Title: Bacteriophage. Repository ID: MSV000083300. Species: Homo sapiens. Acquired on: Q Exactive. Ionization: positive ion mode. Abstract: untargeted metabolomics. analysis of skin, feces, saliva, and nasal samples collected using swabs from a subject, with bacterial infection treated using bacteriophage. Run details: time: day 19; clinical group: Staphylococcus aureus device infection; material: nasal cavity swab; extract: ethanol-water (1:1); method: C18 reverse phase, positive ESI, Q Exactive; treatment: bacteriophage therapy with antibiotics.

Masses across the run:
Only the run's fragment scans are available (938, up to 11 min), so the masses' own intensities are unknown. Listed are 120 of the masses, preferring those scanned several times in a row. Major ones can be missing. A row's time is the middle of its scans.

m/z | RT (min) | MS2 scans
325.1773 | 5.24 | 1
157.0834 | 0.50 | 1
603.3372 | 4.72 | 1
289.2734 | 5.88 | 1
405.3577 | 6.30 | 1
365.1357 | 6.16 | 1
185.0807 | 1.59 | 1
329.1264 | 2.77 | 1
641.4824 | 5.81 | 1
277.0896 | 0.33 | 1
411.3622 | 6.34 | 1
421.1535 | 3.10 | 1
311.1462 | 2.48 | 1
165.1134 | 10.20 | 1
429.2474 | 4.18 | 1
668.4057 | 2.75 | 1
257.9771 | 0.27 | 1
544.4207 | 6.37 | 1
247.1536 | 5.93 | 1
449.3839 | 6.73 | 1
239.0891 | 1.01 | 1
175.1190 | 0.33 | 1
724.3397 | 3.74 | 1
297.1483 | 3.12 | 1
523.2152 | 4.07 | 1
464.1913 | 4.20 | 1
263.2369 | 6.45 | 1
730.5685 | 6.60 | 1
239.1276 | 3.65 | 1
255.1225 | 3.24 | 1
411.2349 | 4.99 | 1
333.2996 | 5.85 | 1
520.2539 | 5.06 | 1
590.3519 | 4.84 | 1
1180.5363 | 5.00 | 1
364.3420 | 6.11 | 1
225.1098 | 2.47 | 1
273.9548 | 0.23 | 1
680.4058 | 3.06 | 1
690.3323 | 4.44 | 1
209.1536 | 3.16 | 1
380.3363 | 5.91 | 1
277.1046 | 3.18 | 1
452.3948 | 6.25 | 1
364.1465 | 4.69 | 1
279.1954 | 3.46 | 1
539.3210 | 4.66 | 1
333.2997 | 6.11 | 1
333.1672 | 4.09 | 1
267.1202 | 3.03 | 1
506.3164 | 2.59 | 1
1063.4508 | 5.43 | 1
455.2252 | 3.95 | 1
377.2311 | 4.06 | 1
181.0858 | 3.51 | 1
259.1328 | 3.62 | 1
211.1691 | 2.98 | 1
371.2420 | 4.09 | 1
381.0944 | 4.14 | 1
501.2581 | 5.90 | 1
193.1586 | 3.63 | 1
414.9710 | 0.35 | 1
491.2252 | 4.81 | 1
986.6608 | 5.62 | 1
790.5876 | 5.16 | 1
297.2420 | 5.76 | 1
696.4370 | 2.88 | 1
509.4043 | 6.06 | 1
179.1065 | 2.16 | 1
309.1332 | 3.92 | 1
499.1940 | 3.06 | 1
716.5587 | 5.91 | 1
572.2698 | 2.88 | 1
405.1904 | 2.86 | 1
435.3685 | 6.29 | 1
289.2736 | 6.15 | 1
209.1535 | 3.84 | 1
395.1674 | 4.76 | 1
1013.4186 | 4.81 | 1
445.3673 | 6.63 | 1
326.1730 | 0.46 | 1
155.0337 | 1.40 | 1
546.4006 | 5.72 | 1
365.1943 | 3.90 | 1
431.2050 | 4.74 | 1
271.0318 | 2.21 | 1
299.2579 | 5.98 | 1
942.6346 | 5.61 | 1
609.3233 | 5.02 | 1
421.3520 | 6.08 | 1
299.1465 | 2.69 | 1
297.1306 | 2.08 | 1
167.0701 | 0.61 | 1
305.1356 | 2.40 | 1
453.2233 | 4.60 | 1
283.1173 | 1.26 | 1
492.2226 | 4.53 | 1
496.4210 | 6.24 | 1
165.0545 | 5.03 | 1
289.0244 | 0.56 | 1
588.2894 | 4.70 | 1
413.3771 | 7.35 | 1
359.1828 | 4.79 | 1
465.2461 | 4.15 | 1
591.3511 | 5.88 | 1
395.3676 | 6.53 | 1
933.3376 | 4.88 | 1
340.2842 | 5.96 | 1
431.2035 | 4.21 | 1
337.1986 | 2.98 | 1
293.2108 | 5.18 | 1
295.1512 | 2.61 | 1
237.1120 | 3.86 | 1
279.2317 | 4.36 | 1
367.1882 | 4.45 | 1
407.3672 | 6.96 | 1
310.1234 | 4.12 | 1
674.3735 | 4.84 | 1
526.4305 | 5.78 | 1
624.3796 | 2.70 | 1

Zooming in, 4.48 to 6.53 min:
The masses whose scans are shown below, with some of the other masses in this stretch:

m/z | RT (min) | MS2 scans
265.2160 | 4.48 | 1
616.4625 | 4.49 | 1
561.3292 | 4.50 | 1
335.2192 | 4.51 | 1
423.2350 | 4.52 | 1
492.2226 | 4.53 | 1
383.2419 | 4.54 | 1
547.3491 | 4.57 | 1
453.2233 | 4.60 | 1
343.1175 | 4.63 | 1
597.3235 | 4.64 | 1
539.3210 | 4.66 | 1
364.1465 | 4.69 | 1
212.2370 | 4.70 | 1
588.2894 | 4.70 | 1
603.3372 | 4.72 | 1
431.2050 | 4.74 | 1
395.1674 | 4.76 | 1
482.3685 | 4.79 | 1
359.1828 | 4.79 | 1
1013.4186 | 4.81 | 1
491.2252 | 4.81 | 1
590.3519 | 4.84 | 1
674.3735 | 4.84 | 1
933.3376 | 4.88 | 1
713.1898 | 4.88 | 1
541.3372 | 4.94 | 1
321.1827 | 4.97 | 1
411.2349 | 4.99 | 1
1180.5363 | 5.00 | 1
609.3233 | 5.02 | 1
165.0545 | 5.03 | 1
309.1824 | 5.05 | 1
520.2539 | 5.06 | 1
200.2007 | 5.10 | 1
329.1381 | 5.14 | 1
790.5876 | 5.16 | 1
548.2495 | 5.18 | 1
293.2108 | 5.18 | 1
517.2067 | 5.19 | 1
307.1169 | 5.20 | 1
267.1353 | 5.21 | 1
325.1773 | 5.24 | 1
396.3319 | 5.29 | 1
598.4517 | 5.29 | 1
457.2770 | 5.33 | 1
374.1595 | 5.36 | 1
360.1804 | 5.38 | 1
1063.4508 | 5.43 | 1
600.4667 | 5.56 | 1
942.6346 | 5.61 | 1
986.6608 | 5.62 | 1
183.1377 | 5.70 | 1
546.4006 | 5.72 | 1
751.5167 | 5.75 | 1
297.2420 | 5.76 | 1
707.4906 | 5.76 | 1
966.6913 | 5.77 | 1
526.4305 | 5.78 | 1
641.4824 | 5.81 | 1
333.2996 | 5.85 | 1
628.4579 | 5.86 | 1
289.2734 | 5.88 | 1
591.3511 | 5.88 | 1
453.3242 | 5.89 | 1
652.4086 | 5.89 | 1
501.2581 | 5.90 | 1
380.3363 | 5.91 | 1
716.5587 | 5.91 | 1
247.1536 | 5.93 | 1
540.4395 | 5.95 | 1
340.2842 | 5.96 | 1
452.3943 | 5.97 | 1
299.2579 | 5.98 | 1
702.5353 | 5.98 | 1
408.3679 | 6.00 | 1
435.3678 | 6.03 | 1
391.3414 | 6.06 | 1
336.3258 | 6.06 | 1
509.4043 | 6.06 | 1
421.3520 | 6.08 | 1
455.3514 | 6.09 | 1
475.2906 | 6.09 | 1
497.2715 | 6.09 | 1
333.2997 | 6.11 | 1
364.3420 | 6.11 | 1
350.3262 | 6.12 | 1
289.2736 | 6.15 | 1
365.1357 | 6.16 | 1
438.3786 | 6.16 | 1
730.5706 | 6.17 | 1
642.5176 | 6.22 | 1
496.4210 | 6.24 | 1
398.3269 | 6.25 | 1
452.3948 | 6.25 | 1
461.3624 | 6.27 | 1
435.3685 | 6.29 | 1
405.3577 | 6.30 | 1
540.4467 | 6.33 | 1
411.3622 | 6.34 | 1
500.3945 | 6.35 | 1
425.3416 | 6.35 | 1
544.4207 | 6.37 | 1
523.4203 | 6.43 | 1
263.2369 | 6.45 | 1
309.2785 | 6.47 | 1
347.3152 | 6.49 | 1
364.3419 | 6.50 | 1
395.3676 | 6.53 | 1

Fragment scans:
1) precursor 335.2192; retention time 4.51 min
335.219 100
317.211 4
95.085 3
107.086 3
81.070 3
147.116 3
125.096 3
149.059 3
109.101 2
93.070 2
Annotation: Best ion formula, uncertain: C18H32NaO4+. This ion alone may not settle the call.
Peaks:
  335.219 = C18H32NaO4+ (precursor)
  147.116 = C11H15+
  125.096 = C8H13O+
  109.101 = C8H13+
  107.086 = C8H11+
  95.085 = C7H11+
  93.070 = C7H9+
  81.070 = C6H9+

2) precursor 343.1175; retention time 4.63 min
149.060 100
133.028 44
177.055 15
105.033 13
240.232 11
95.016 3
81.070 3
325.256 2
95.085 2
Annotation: Ion C19H19O6+, likely [M+H]+ of C19H18O6; structure open. Likely class: Benzene and substituted derivatives.
Peaks:
  177.055 = C10H9O3+
  149.060 = C9H9O2+
  133.028 = C8H5O2+
  105.033 = C7H5O+

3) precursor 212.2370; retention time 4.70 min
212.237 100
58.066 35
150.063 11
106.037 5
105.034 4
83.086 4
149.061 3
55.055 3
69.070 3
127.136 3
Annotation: Ion C14H30N+, likely [M+H]+ of C14H29N; structure open.
Peaks:
  212.237 = C14H30N+ (precursor)
  83.086 = C6H11+
  69.070 = C5H9+
  58.066 = C3H8N+
  55.055 = C4H7+

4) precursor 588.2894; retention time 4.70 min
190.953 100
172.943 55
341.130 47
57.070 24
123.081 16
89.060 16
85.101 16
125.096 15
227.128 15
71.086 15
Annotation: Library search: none. No confident formula. Small ions: 125.096 C8H13O+, 123.081 C8H11O+, 89.060 C4H9O2+, 85.101 C6H13+, 71.086 C5H11+.

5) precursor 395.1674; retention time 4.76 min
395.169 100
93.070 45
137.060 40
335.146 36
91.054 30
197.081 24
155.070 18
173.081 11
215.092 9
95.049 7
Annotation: Ion C18H28NaO8+, likely [M+Na]+ of C18H28O8; structure open.
Peaks:
  395.169 = C18H28NaO8+ (precursor)
  335.146 = C16H24NaO6+ (loss of C2H4O2)
  215.092 = C10H15O5+
  197.081 = C10H13O4+
  173.081 = C8H13O4+
  155.070 = C8H11O3+
  137.060 = C8H9O2+
  95.049 = C6H7O+
  93.070 = C7H9+
  91.054 = C7H7+

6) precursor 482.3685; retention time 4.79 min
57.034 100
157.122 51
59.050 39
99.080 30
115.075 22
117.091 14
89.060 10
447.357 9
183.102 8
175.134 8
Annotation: Ion C24H52NO8+, likely [M+NH4]+ of C24H48O8; structure open.
Peaks:
  183.102 = C10H15O3+
  175.134 = C9H19O3+
  157.122 = C9H17O2+
  117.091 = C6H13O2+
  115.075 = C6H11O2+
  99.080 = C6H11O+
  89.060 = C4H9O2+
  59.050 = C3H7O+
  57.034 = C3H5O+
Ranked candidates for C24H48O8 [M+NH4]+:
  22% C=CCOCC(C)OCC(C)OCC(C)OCC(C)OCC(C)OCC(C)OCC(C)O (in silico)
  78% not listed

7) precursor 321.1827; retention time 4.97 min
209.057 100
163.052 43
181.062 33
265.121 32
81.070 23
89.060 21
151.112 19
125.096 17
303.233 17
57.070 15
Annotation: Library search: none. No confident formula. Precursor loses C4H8 to 265.121. Small ions: 151.112 C10H15O+, 125.096 C8H13O+, 89.060 C4H9O2+, 81.070 C6H9+.

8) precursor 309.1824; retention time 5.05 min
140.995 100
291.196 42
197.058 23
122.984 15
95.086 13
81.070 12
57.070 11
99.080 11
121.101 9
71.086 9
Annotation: Ion C14H30O5P+, likely [M+H]+ of C14H29O5P; structure open.
Peaks:
  197.058 = C6H14O5P+
  140.995 = C2H6O5P+
  122.984 = C2H4O4P+
  121.101 = C9H13+
  99.080 = C6H11O+
  95.086 = C7H11+
  81.070 = C6H9+
  71.086 = C5H11+
  57.070 = C4H9+

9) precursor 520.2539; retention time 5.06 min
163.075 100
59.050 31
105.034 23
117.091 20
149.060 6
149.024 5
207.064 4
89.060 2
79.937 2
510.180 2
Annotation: Ion C27H38NO9+, likely [M+NH4]+ of C27H34O9; structure open.
Peaks:
  207.064 = C11H11O4+
  163.075 = C10H11O2+
  149.060 = C9H9O2+
  149.024 = C8H5O3+
  117.091 = C6H13O2+
  105.034 = C7H5O+
  59.050 = C3H7O+

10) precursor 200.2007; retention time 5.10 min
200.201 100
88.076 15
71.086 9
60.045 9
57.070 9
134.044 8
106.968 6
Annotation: Ion C12H26NO+, likely [M+H]+ of C12H25NO; structure open.
Peaks:
  200.201 = C12H26NO+ (precursor)
  88.076 = C4H10NO+
  71.086 = C5H11+
  60.045 = C2H6NO+
  57.070 = C4H9+
Ranked candidates for C12H25NO [M+H]+:
  18% N-decylacetamide, CCCCCCCCCCNC(C)=O
  7% N-(8-methylnonyl)acetamide, CC(=O)NCCCCCCCC(C)C
  75% not listed

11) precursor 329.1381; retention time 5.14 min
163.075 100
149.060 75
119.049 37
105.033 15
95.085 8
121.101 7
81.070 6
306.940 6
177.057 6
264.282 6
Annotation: Ion formula C19H21O5+; adduct and structure open.
Peaks:
  163.075 = C10H11O2+
  149.060 = C9H9O2+
  121.101 = C9H13+
  119.049 = C8H7O+
  105.033 = C7H5O+
  95.085 = C7H11+
  81.070 = C6H9+

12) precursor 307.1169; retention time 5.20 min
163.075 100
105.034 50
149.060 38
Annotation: Best ion formula, uncertain: C16H19O6+.
Peaks:
  163.075 = C10H11O2+
  149.060 = C9H9O2+
  105.034 = C7H5O+

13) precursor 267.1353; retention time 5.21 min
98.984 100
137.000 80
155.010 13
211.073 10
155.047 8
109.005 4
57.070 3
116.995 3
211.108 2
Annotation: Ion C11H24O5P+, likely [M+H]+ of C11H23O5P; structure open.
Peaks:
  211.073 = C7H16O5P+ (loss of C4H8)
  155.047 = C4H12O4P+
  155.010 = C3H8O5P+
  137.000 = C3H6O4P+
  109.005 = C2H6O3P+
  98.984 = H4O4P+

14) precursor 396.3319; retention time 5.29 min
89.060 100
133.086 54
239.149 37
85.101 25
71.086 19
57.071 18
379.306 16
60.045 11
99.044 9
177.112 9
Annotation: Ion C20H46NO6+, likely [M+NH4]+ of C20H42O6; structure open. Likely class: Organooxygen compounds.
Peaks:
  379.306 = C20H43O6+ (loss of NH3)
  239.149 = C10H23O6+
  177.112 = C8H17O4+
  133.086 = C6H13O3+
  99.044 = C5H7O2+
  89.060 = C4H9O2+
  85.101 = C6H13+
  71.086 = C5H11+
  57.071 = C4H9+
Ranked candidates for C20H42O6 [M+NH4]+:
  52% 2-[2-[2-[2-(2-decoxyethoxy)ethoxy]ethoxy]ethoxy]ethanol, CCCCCCCCCCOCCOCCOCCOCCOCCO
  6% CCCCC(C)CCCCOCCOCCOCCOCCOCCO
  5% CCCCCCC(C)CCOCCOCCOCCOCCOCCO
  4% CC(C)CCCCCCCOCCOCCOCCOCCOCCO
  4% CCCCCC(C)CCCOCCOCCOCCOCCOCCO
  29% not listed

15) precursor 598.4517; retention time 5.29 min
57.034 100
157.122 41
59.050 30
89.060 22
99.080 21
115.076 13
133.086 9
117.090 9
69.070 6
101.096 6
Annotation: Ion C30H64NO10+, likely [M+NH4]+ of C30H60O10; structure open.
Peaks:
  157.122 = C9H17O2+
  133.086 = C6H13O3+
  117.090 = C6H13O2+
  115.076 = C6H11O2+
  101.096 = C6H13O+
  99.080 = C6H11O+
  89.060 = C4H9O2+
  69.070 = C5H9+
  59.050 = C3H7O+
  57.034 = C3H5O+
Ranked candidates for C30H60O10 [M+NH4]+:
  18% C=CCOCC(C)OCC(C)OCC(C)OCC(C)OCC(C)OCC(C)OCC(C)OCC(C)OCC(C)O (in silico)
  5% C=CCOC(C)COC(C)COC(C)COC(C)COC(C)COC(C)COC(C)COC(C)COC(C)CO (in silico)
  77% not listed

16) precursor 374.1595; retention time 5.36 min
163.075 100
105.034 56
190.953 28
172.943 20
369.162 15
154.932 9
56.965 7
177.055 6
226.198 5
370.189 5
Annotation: Ion C20H24NO6+, likely [M+NH4]+ of C20H20O6; structure open. This ion alone may not settle the call.
Peaks:
  177.055 = C10H9O3+
  163.075 = C10H11O2+
  105.034 = C7H5O+

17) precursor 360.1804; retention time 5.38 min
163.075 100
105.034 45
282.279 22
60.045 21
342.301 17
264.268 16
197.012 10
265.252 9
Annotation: Ion formula C20H26NO5+; adduct and structure open. Likely class: Benzene and substituted derivatives.
Peaks:
  163.075 = C10H11O2+
  105.034 = C7H5O+

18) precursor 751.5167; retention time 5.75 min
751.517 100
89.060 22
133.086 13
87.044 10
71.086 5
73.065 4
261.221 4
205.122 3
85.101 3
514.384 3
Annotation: Ion C37H76NaO13+, likely [M+Na]+ of C37H76O13; structure open. Likely class: Organooxygen compounds. This ion alone may not settle the call.
Peaks:
  751.517 = C37H76NaO13+ (precursor)
  261.221 = C18H29O+
  205.122 = C13H17O2+
  133.086 = C6H13O3+
  89.060 = C4H9O2+
  87.044 = C4H7O2+
  85.101 = C6H13+
  73.065 = C4H9O+
  71.086 = C5H11+

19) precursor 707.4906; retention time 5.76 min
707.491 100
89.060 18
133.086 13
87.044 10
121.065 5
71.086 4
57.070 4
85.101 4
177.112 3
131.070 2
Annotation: Ion C35H72NaO12+, likely [M+Na]+ of C35H72O12; structure open. This ion alone may not settle the call.
Peaks:
  707.491 = C35H72NaO12+ (precursor)
  177.112 = C8H17O4+
  133.086 = C6H13O3+
  131.070 = C6H11O3+
  121.065 = C8H9O+
  89.060 = C4H9O2+
  87.044 = C4H7O2+
  85.101 = C6H13+
  71.086 = C5H11+
  57.070 = C4H9+

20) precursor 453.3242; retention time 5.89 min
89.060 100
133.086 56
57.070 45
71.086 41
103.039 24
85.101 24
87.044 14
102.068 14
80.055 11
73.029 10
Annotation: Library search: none. Ranked ion formulas (unconfirmed): C23H49O6S+ 0.15. Small ions: 133.086 C6H13O3+, 103.039 C4H7O3+, 89.060 C4H9O2+, 87.044 C4H7O2+, 85.101 C6H13+, 73.029 C3H5O2+, 71.086 C5H11+, 57.070 C4H9+.

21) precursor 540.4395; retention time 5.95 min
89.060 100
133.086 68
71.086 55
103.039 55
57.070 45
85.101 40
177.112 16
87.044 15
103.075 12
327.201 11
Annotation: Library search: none. No confident formula. Small ions: 133.086 C6H13O3+, 103.075 C5H11O2+, 103.039 C4H7O3+, 89.060 C4H9O2+, 87.044 C4H7O2+, 85.101 C6H13+, 71.086 C5H11+, 57.070 C4H9+.

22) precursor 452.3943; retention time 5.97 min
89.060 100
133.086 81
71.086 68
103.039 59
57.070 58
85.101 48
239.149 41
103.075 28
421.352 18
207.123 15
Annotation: Ion C24H54NO6+, likely [M+NH4]+ of C24H50O6; structure open.
Peaks:
  421.352 = C23H49O6+ (loss of CH5N)
  239.149 = C10H23O6+
  207.123 = C9H19O5+
  103.075 = C5H11O2+
  103.039 = C4H7O3+
  85.101 = C6H13+
  71.086 = C5H11+
  57.070 = C4H9+
Ranked candidates for C24H50O6 [M+NH4]+:
  49% CCCCCCCCCCCCCCOCCOCCOCCOCCOCCO
  51% not listed

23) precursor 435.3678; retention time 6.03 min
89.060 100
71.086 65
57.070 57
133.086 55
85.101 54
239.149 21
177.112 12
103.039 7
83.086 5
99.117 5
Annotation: Appears at about the same time as scan 22, and together they fit one molecule, C24H50O6, as [M+NH4]+ there and [M+H]+ here. Tentatively CCCCCCCCCCCCCCOCCOCCOCCOCCOCCO or a related isomer (C24H50O6, [M+H]+).
Peaks:
  239.149 = C10H23O6+
  103.039 = C4H7O3+
  99.117 = C7H15+
  85.101 = C6H13+
  83.086 = C6H11+
  71.086 = C5H11+
  57.070 = C4H9+

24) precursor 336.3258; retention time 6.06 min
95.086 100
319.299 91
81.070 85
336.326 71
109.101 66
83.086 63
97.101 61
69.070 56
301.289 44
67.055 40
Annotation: Ion C22H42NO+, likely [M+H]+ of C22H41NO; structure open.
Peaks:
  336.326 = C22H42NO+ (precursor)
  319.299 = C22H39O+ (loss of NH3)
  301.289 = C22H37+ (loss of H2O + NH3)
  109.101 = C8H13+
  97.101 = C7H13+
  95.086 = C7H11+
  83.086 = C6H11+
  81.070 = C6H9+
  69.070 = C5H9+
  67.055 = C5H7+

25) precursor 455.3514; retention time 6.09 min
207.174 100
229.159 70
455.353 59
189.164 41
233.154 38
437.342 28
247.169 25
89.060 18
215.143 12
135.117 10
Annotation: Ion formula C30H47O3+; adduct and structure open.
Peaks:
  455.353 = C30H47O3+ (precursor)
  437.342 = C30H45O2+ (loss of H2O)
  247.169 = C16H23O2+
  233.154 = C15H21O2+
  229.159 = C16H21O+
  215.143 = C15H19O+
  207.174 = C14H23O+
  189.164 = C14H21+
  135.117 = C10H15+

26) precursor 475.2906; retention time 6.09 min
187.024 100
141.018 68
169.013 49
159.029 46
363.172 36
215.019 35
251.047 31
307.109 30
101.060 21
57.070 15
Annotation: Ion C24H43O9+, likely [M+H]+ of C24H42O9; structure open. Likely class: Carboxylic acids and derivatives.
Peaks:
  215.019 = C8H7O7+
  187.024 = C7H7O6+
  169.013 = C7H5O5+
  159.029 = C6H7O5+
  141.018 = C6H5O4+
  101.060 = C5H9O2+
  57.070 = C4H9+

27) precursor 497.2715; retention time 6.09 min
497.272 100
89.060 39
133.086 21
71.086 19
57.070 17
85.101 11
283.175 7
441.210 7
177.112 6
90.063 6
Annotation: Elutes with scan 26, and the two masses fit one molecule, C24H42O9, as [M+H]+ there and [M+Na]+ here. So this ion is probably C24H42NaO9+.
Peaks:
  497.272 = C24H42NaO9+ (precursor)
  441.210 = C20H34NaO9+ (loss of C4H8)
  283.175 = C12H27O7+
  177.112 = C8H17O4+
  133.086 = C6H13O3+
  89.060 = C4H9O2+
  85.101 = C6H13+
  71.086 = C5H11+
  57.070 = C4H9+

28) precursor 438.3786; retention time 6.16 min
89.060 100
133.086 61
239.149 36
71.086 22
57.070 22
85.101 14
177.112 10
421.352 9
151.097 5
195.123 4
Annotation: Ion C23H52NO6+, likely [M+NH4]+ of C23H48O6; structure open.
Peaks:
  421.352 = C23H49O6+ (loss of NH3)
  239.149 = C10H23O6+
  151.097 = C6H15O4+
  85.101 = C6H13+
  71.086 = C5H11+
  57.070 = C4H9+

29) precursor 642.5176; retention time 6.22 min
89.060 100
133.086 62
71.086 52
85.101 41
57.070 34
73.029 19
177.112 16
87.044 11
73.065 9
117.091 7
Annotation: Ion C33H72NO10+, likely [M+NH4]+ of C33H68O10; structure open.
Peaks:
  177.112 = C8H17O4+
  133.086 = C6H13O3+
  117.091 = C6H13O2+
  89.060 = C4H9O2+
  87.044 = C4H7O2+
  85.101 = C6H13+
  73.065 = C4H9O+
  73.029 = C3H5O2+
  71.086 = C5H11+
  57.070 = C4H9+

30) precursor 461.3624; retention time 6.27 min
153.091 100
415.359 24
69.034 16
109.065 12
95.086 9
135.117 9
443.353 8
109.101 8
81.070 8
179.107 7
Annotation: Ion formula C29H49O4+; adduct and structure open.
Peaks:
  443.353 = C29H47O3+ (loss of H2O)
  179.107 = C11H15O2+
  153.091 = C9H13O2+
  135.117 = C10H15+
  109.101 = C8H13+
  109.065 = C7H9O+
  95.086 = C7H11+
  81.070 = C6H9+
  69.034 = C4H5O+

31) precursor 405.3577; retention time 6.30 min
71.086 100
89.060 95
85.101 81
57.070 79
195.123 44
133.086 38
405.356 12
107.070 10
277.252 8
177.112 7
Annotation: Ion C23H49O5+, likely [M+H]+ of C23H48O5; structure open.
Peaks:
  405.356 = C23H49O5+ (precursor)
  195.123 = C8H19O5+
  107.070 = C4H11O3+
  85.101 = C6H13+
  71.086 = C5H11+
  57.070 = C4H9+

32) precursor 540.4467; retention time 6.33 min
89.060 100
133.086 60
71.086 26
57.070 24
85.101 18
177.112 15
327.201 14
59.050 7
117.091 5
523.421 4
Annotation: Ion C28H62NO8+, likely [M+NH4]+ of C28H58O8; structure open.
Peaks:
  523.421 = C28H59O8+ (loss of NH3)
  327.201 = C14H31O8+
  117.091 = C6H13O2+
  85.101 = C6H13+
  71.086 = C5H11+
  59.050 = C3H7O+
  57.070 = C4H9+
Ranked candidates for C28H58O8 [M+NH4]+:
  48% CCCCCCCCCCCCCCOCCOCCOCCOCCOCCOCCOCCO
  52% not listed

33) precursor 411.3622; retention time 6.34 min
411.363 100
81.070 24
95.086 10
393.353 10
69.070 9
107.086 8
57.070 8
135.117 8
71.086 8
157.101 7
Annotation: Ion C29H47O+, likely [M+H]+ of C29H46O; structure open.
Peaks:
  411.363 = C29H47O+ (precursor)
  393.353 = C29H45+ (loss of H2O)
  157.101 = C12H13+
  135.117 = C10H15+
  107.086 = C8H11+
  95.086 = C7H11+
  81.070 = C6H9+
  71.086 = C5H11+
  69.070 = C5H9+
  57.070 = C4H9+
Ranked candidates:
  22% Stigmasta-3,5-dien-7-one, CCC(CCC(C)C1CCC2C3C(=O)C=C4C=CCCC4(C)C3CCC12C)C(C)C as [M+H]+
  6% CCC(CCC(C)C1CCC2C3C(=O)C=C4CC(O)CCC4(C)C3CCC12C)C(C)C as [M+H-H2O]+
  4% Stigmasta-4,6-dien-3-one, CCC(CCC(C)C1CCC2C3C=CC4=CC(=O)CCC4(C)C3CCC12C)C(C)C as [M+H]+
  68% not listed

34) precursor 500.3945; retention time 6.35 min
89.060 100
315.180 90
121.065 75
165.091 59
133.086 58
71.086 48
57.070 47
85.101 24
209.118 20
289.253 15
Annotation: Ion formula C28H54NO6+; adduct and structure open. Likely class: Benzene and substituted derivatives.
Peaks:
  315.180 = C16H27O6+
  209.118 = C12H17O3+
  165.091 = C10H13O2+
  121.065 = C8H9O+
  85.101 = C6H13+
  71.086 = C5H11+
  57.070 = C4H9+

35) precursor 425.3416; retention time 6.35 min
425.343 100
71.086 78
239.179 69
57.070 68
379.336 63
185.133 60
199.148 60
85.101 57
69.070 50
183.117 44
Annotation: Ion formula C29H45O2+; adduct and structure open.
Peaks:
  425.343 = C29H45O2+ (precursor)
  379.336 = C28H43+ (loss of CH2O2)
  239.179 = C18H23+
  199.148 = C15H19+
  185.133 = C14H17+
  183.117 = C14H15+
  85.101 = C6H13+
  71.086 = C5H11+
  69.070 = C5H9+
  57.070 = C4H9+

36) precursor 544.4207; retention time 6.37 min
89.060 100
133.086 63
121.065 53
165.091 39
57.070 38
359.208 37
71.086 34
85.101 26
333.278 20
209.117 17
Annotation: Ion C30H58NO7+, likely [M+NH4]+ of C30H54O7; structure open. Likely class: Benzene and substituted derivatives.
Peaks:
  209.117 = C12H17O3+
  165.091 = C10H13O2+
  121.065 = C8H9O+
  85.101 = C6H13+
  71.086 = C5H11+
  57.070 = C4H9+

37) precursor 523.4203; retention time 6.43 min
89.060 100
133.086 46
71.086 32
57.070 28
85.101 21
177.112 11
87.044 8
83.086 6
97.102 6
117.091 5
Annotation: Ion C28H59O8+, likely [M+H]+ of C28H58O8; structure open. Likely class: Organooxygen compounds.
Peaks:
  117.091 = C6H13O2+
  97.102 = C7H13+
  87.044 = C4H7O2+
  85.101 = C6H13+
  83.086 = C6H11+
  71.086 = C5H11+
  57.070 = C4H9+
Ranked candidates for C28H58O8 [M+H]+:
  47% CCCCCCCCCCCCCCOCCOCCOCCOCCOCCOCCOCCO
  53% not listed

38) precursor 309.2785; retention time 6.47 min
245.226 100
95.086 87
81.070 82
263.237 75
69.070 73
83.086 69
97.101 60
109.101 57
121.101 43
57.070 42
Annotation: C20H36O2, seen as [M+H]+: FA 18:2 ethyl ester. Double-bond position and branching are not determined.
Peaks:
  263.237 = C18H31O+ (loss of C2H6O)
  245.226 = C18H29+
  121.101 = C9H13+
  109.101 = C8H13+
  97.101 = C7H13+
  95.086 = C7H11+
  83.086 = C6H11+
  81.070 = C6H9+

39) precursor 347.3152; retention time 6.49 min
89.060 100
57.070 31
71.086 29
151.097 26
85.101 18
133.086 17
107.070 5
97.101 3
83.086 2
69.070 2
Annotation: Ion formula C20H43O4+; adduct and structure open. Likely class: Organooxygen compounds.
Peaks:
  151.097 = C6H15O4+
  107.070 = C4H11O3+
  85.101 = C6H13+
  71.086 = C5H11+
  57.070 = C4H9+

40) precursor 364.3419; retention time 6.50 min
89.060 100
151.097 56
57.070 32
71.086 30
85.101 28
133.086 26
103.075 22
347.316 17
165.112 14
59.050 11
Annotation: Tentatively 2-[2-(2-tetradecoxyethoxy)ethoxy]ethanol, CCCCCCCCCCCCCCOCCOCCOCCO or a related isomer (C20H42O4, [M+NH4]+).
Peaks:
  347.316 = C20H43O4+ (loss of NH3)
  165.112 = C7H17O4+
  151.097 = C6H15O4+
  103.075 = C5H11O2+
  85.101 = C6H13+
  71.086 = C5H11+
  59.050 = C3H7O+
  57.070 = C4H9+

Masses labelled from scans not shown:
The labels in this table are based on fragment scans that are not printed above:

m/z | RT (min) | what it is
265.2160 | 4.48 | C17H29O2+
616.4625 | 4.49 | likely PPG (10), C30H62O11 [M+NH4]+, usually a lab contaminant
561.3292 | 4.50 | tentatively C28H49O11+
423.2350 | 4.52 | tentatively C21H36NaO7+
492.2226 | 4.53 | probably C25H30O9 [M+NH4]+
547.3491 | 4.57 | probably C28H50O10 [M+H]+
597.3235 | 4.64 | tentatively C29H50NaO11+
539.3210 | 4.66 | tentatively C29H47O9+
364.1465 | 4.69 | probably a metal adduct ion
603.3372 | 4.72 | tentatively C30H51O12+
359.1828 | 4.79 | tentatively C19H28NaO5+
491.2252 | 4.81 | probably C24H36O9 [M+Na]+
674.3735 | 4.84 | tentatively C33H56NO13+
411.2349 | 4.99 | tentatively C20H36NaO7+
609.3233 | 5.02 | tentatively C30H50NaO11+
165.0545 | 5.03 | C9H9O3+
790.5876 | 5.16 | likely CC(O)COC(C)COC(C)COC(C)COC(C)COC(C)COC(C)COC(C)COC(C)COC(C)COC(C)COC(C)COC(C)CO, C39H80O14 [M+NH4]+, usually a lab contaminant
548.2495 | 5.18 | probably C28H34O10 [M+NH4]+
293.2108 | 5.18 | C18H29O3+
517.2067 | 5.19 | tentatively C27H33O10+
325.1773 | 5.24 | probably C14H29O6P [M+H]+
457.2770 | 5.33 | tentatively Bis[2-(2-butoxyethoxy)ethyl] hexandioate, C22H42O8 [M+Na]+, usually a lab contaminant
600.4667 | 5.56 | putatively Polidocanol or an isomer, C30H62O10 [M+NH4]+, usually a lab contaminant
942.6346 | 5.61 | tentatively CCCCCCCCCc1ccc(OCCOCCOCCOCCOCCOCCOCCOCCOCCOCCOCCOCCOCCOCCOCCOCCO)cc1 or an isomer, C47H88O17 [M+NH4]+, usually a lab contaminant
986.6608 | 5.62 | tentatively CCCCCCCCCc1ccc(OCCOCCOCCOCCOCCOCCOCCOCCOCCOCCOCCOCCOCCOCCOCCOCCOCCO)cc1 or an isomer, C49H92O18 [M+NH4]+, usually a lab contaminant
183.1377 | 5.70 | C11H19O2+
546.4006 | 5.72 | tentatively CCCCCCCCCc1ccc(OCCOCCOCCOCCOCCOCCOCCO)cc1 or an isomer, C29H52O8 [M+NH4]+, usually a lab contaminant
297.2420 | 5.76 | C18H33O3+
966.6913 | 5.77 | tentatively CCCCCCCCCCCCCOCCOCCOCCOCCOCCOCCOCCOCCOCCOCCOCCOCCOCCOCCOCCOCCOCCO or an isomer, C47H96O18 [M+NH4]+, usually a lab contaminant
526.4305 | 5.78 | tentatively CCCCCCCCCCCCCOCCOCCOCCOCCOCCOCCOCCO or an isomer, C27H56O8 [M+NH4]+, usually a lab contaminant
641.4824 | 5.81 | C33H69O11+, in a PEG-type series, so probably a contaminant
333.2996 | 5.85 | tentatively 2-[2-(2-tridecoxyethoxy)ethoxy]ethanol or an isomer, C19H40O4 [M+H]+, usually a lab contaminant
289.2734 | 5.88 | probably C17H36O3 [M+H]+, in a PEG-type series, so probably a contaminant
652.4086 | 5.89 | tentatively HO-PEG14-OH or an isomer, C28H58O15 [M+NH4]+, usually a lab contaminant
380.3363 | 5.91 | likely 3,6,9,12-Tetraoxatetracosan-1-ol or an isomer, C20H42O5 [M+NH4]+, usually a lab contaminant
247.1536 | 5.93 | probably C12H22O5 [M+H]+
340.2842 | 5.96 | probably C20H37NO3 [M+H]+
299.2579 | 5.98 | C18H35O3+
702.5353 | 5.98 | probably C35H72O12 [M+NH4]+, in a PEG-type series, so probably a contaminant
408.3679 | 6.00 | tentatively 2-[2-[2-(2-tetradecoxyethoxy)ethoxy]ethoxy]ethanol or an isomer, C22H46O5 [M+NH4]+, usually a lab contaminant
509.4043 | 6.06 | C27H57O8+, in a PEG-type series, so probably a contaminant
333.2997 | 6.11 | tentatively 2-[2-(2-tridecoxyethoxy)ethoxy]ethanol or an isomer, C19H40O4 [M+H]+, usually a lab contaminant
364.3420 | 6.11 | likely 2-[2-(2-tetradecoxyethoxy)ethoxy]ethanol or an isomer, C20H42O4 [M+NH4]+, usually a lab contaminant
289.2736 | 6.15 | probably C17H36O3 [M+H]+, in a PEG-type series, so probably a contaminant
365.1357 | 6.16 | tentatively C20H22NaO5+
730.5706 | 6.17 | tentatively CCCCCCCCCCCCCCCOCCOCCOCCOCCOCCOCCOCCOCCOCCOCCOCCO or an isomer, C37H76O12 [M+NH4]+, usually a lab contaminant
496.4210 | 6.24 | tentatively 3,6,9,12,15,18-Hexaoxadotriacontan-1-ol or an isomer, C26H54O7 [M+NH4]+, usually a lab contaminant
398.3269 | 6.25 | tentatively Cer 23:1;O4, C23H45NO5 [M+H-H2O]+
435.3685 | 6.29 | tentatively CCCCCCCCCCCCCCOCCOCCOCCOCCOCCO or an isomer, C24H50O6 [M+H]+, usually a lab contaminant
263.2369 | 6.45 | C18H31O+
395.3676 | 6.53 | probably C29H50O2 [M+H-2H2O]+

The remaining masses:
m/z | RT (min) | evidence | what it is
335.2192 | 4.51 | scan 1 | tentatively C18H32NaO4+
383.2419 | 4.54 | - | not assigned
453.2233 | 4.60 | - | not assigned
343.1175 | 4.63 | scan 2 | probably C19H18O6 [M+H]+
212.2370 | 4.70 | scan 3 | probably C14H29N [M+H]+
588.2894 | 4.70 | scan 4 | not assigned
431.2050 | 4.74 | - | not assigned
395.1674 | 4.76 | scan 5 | probably C18H28O8 [M+Na]+
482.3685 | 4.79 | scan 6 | probably C24H48O8 [M+NH4]+
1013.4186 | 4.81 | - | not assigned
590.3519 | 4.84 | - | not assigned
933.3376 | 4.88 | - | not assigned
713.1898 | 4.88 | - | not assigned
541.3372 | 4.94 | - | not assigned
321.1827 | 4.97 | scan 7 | not assigned
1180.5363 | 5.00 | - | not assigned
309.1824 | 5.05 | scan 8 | probably C14H29O5P [M+H]+
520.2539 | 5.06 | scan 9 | probably C27H34O9 [M+NH4]+
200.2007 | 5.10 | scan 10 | probably C12H25NO [M+H]+
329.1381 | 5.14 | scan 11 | C19H21O5+
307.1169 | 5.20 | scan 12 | tentatively C16H19O6+
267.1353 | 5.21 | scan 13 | probably C11H23O5P [M+H]+
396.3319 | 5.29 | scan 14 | probably C20H42O6 [M+NH4]+, in a PEG-type series, so probably a contaminant
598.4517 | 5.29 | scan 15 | probably C30H60O10 [M+NH4]+
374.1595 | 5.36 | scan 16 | probably C20H20O6 [M+NH4]+
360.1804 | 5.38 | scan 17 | C20H26NO5+
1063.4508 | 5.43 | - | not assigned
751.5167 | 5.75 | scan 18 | probably C37H76O13 [M+Na]+
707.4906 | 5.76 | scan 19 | probably C35H72O12 [M+Na]+
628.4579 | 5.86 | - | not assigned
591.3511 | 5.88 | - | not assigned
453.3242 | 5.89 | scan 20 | not assigned
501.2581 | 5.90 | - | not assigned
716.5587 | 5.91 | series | probably a PEG-type polymer or detergent, one of a series 44.026 Da apart in neutral mass
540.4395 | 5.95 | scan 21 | not assigned
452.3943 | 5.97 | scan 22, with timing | probably [M+NH4]+ of the molecule that gives 435.3678 (tentatively CCCCCCCCCCCCCCOCCOCCOCCOCCOCCO or an isomer), usually a lab contaminant
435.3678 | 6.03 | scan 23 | tentatively CCCCCCCCCCCCCCOCCOCCOCCOCCOCCO or an isomer, C24H50O6 [M+H]+, usually a lab contaminant
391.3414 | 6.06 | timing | probably [M+H]+ of the molecule that gives 408.3679 (C22H46O5), usually a lab contaminant
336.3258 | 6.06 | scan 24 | probably C22H41NO [M+H]+
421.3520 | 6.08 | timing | probably [M+H]+ of the molecule that gives 438.3786 (C23H48O6), in a PEG-type series, so probably a contaminant
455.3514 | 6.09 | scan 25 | C30H47O3+
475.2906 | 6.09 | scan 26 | probably C24H42O9 [M+H]+
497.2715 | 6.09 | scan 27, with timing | probably [M+Na]+ of the molecule that gives 475.2906 (C24H42O9)
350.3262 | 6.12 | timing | probably [M+NH4]+ of the molecule that gives 333.2997 (tentatively 2-[2-(2-tridecoxyethoxy)ethoxy]ethanol or an isomer), usually a lab contaminant
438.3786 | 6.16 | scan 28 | probably C23H48O6 [M+NH4]+, in a PEG-type series, so probably a contaminant
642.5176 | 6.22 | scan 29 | probably C33H68O10 [M+NH4]+, in a PEG-type series, so probably a contaminant
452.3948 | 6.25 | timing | probably [M+NH4]+ of the molecule that gives 435.3685 (tentatively CCCCCCCCCCCCCCOCCOCCOCCOCCOCCO or an isomer), usually a lab contaminant
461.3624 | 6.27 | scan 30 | C29H49O4+
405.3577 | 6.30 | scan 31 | probably C23H48O5 [M+H]+
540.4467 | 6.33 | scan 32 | probably C28H58O8 [M+NH4]+, in a PEG-type series, so probably a contaminant
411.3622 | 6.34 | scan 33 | probably C29H46O [M+H]+
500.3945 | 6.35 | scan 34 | C28H54NO6+
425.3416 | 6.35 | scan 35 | C29H45O2+
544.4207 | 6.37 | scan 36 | probably C30H54O7 [M+NH4]+
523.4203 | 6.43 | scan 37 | probably C28H58O8 [M+H]+, in a PEG-type series, so probably a contaminant
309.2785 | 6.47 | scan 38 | putatively FA 18:2 ethyl ester, C20H36O2 [M+H]+
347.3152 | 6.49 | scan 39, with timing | probably [M+H]+ of the molecule that gives 364.3419 (tentatively 2-[2-(2-tetradecoxyethoxy)ethoxy]ethanol or an isomer), usually a lab contaminant
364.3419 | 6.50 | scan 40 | tentatively 2-[2-(2-tetradecoxyethoxy)ethoxy]ethanol or an isomer, C20H42O4 [M+NH4]+, usually a lab contaminant

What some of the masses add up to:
- At 6.00 min, 2 masses probably come from one molecule, tentatively 2-[2-[2-(2-tetradecoxyethoxy)ethoxy]ethoxy]ethanol or an isomer (C22H46O5), usually a lab contaminant: 408.3679 [M+NH4]+ and 391.3414 [M+H]+.
- At 6.03 min, 2 masses probably come from one molecule, tentatively CCCCCCCCCCCCCCOCCOCCOCCOCCOCCO or an isomer (C24H50O6), usually a lab contaminant: 435.3678 [M+H]+ and 452.3943 [M+NH4]+.
- At 6.09 min, 2 masses probably come from one molecule, C24H42O9: 475.2906 [M+H]+ and 497.2715 [M+Na]+.
- At 6.11 min, 2 masses probably come from one molecule, tentatively 2-[2-(2-tridecoxyethoxy)ethoxy]ethanol or an isomer (C19H40O4), usually a lab contaminant: 333.2997 [M+H]+ and 350.3262 [M+NH4]+.
- At 6.16 min, 2 masses probably come from one molecule, C23H48O6, in a PEG-type series, so probably a contaminant: 438.3786 [M+NH4]+ and 421.3520 [M+H]+.
- At 6.29 min, 2 masses probably come from one molecule, tentatively CCCCCCCCCCCCCCOCCOCCOCCOCCOCCO or an isomer (C24H50O6), usually a lab contaminant: 435.3685 [M+H]+ and 452.3948 [M+NH4]+.
- At 6.50 min, 2 masses probably come from one molecule, tentatively 2-[2-(2-tetradecoxyethoxy)ethoxy]ethanol or an isomer (C20H42O4), usually a lab contaminant: 364.3419 [M+NH4]+ and 347.3152 [M+H]+.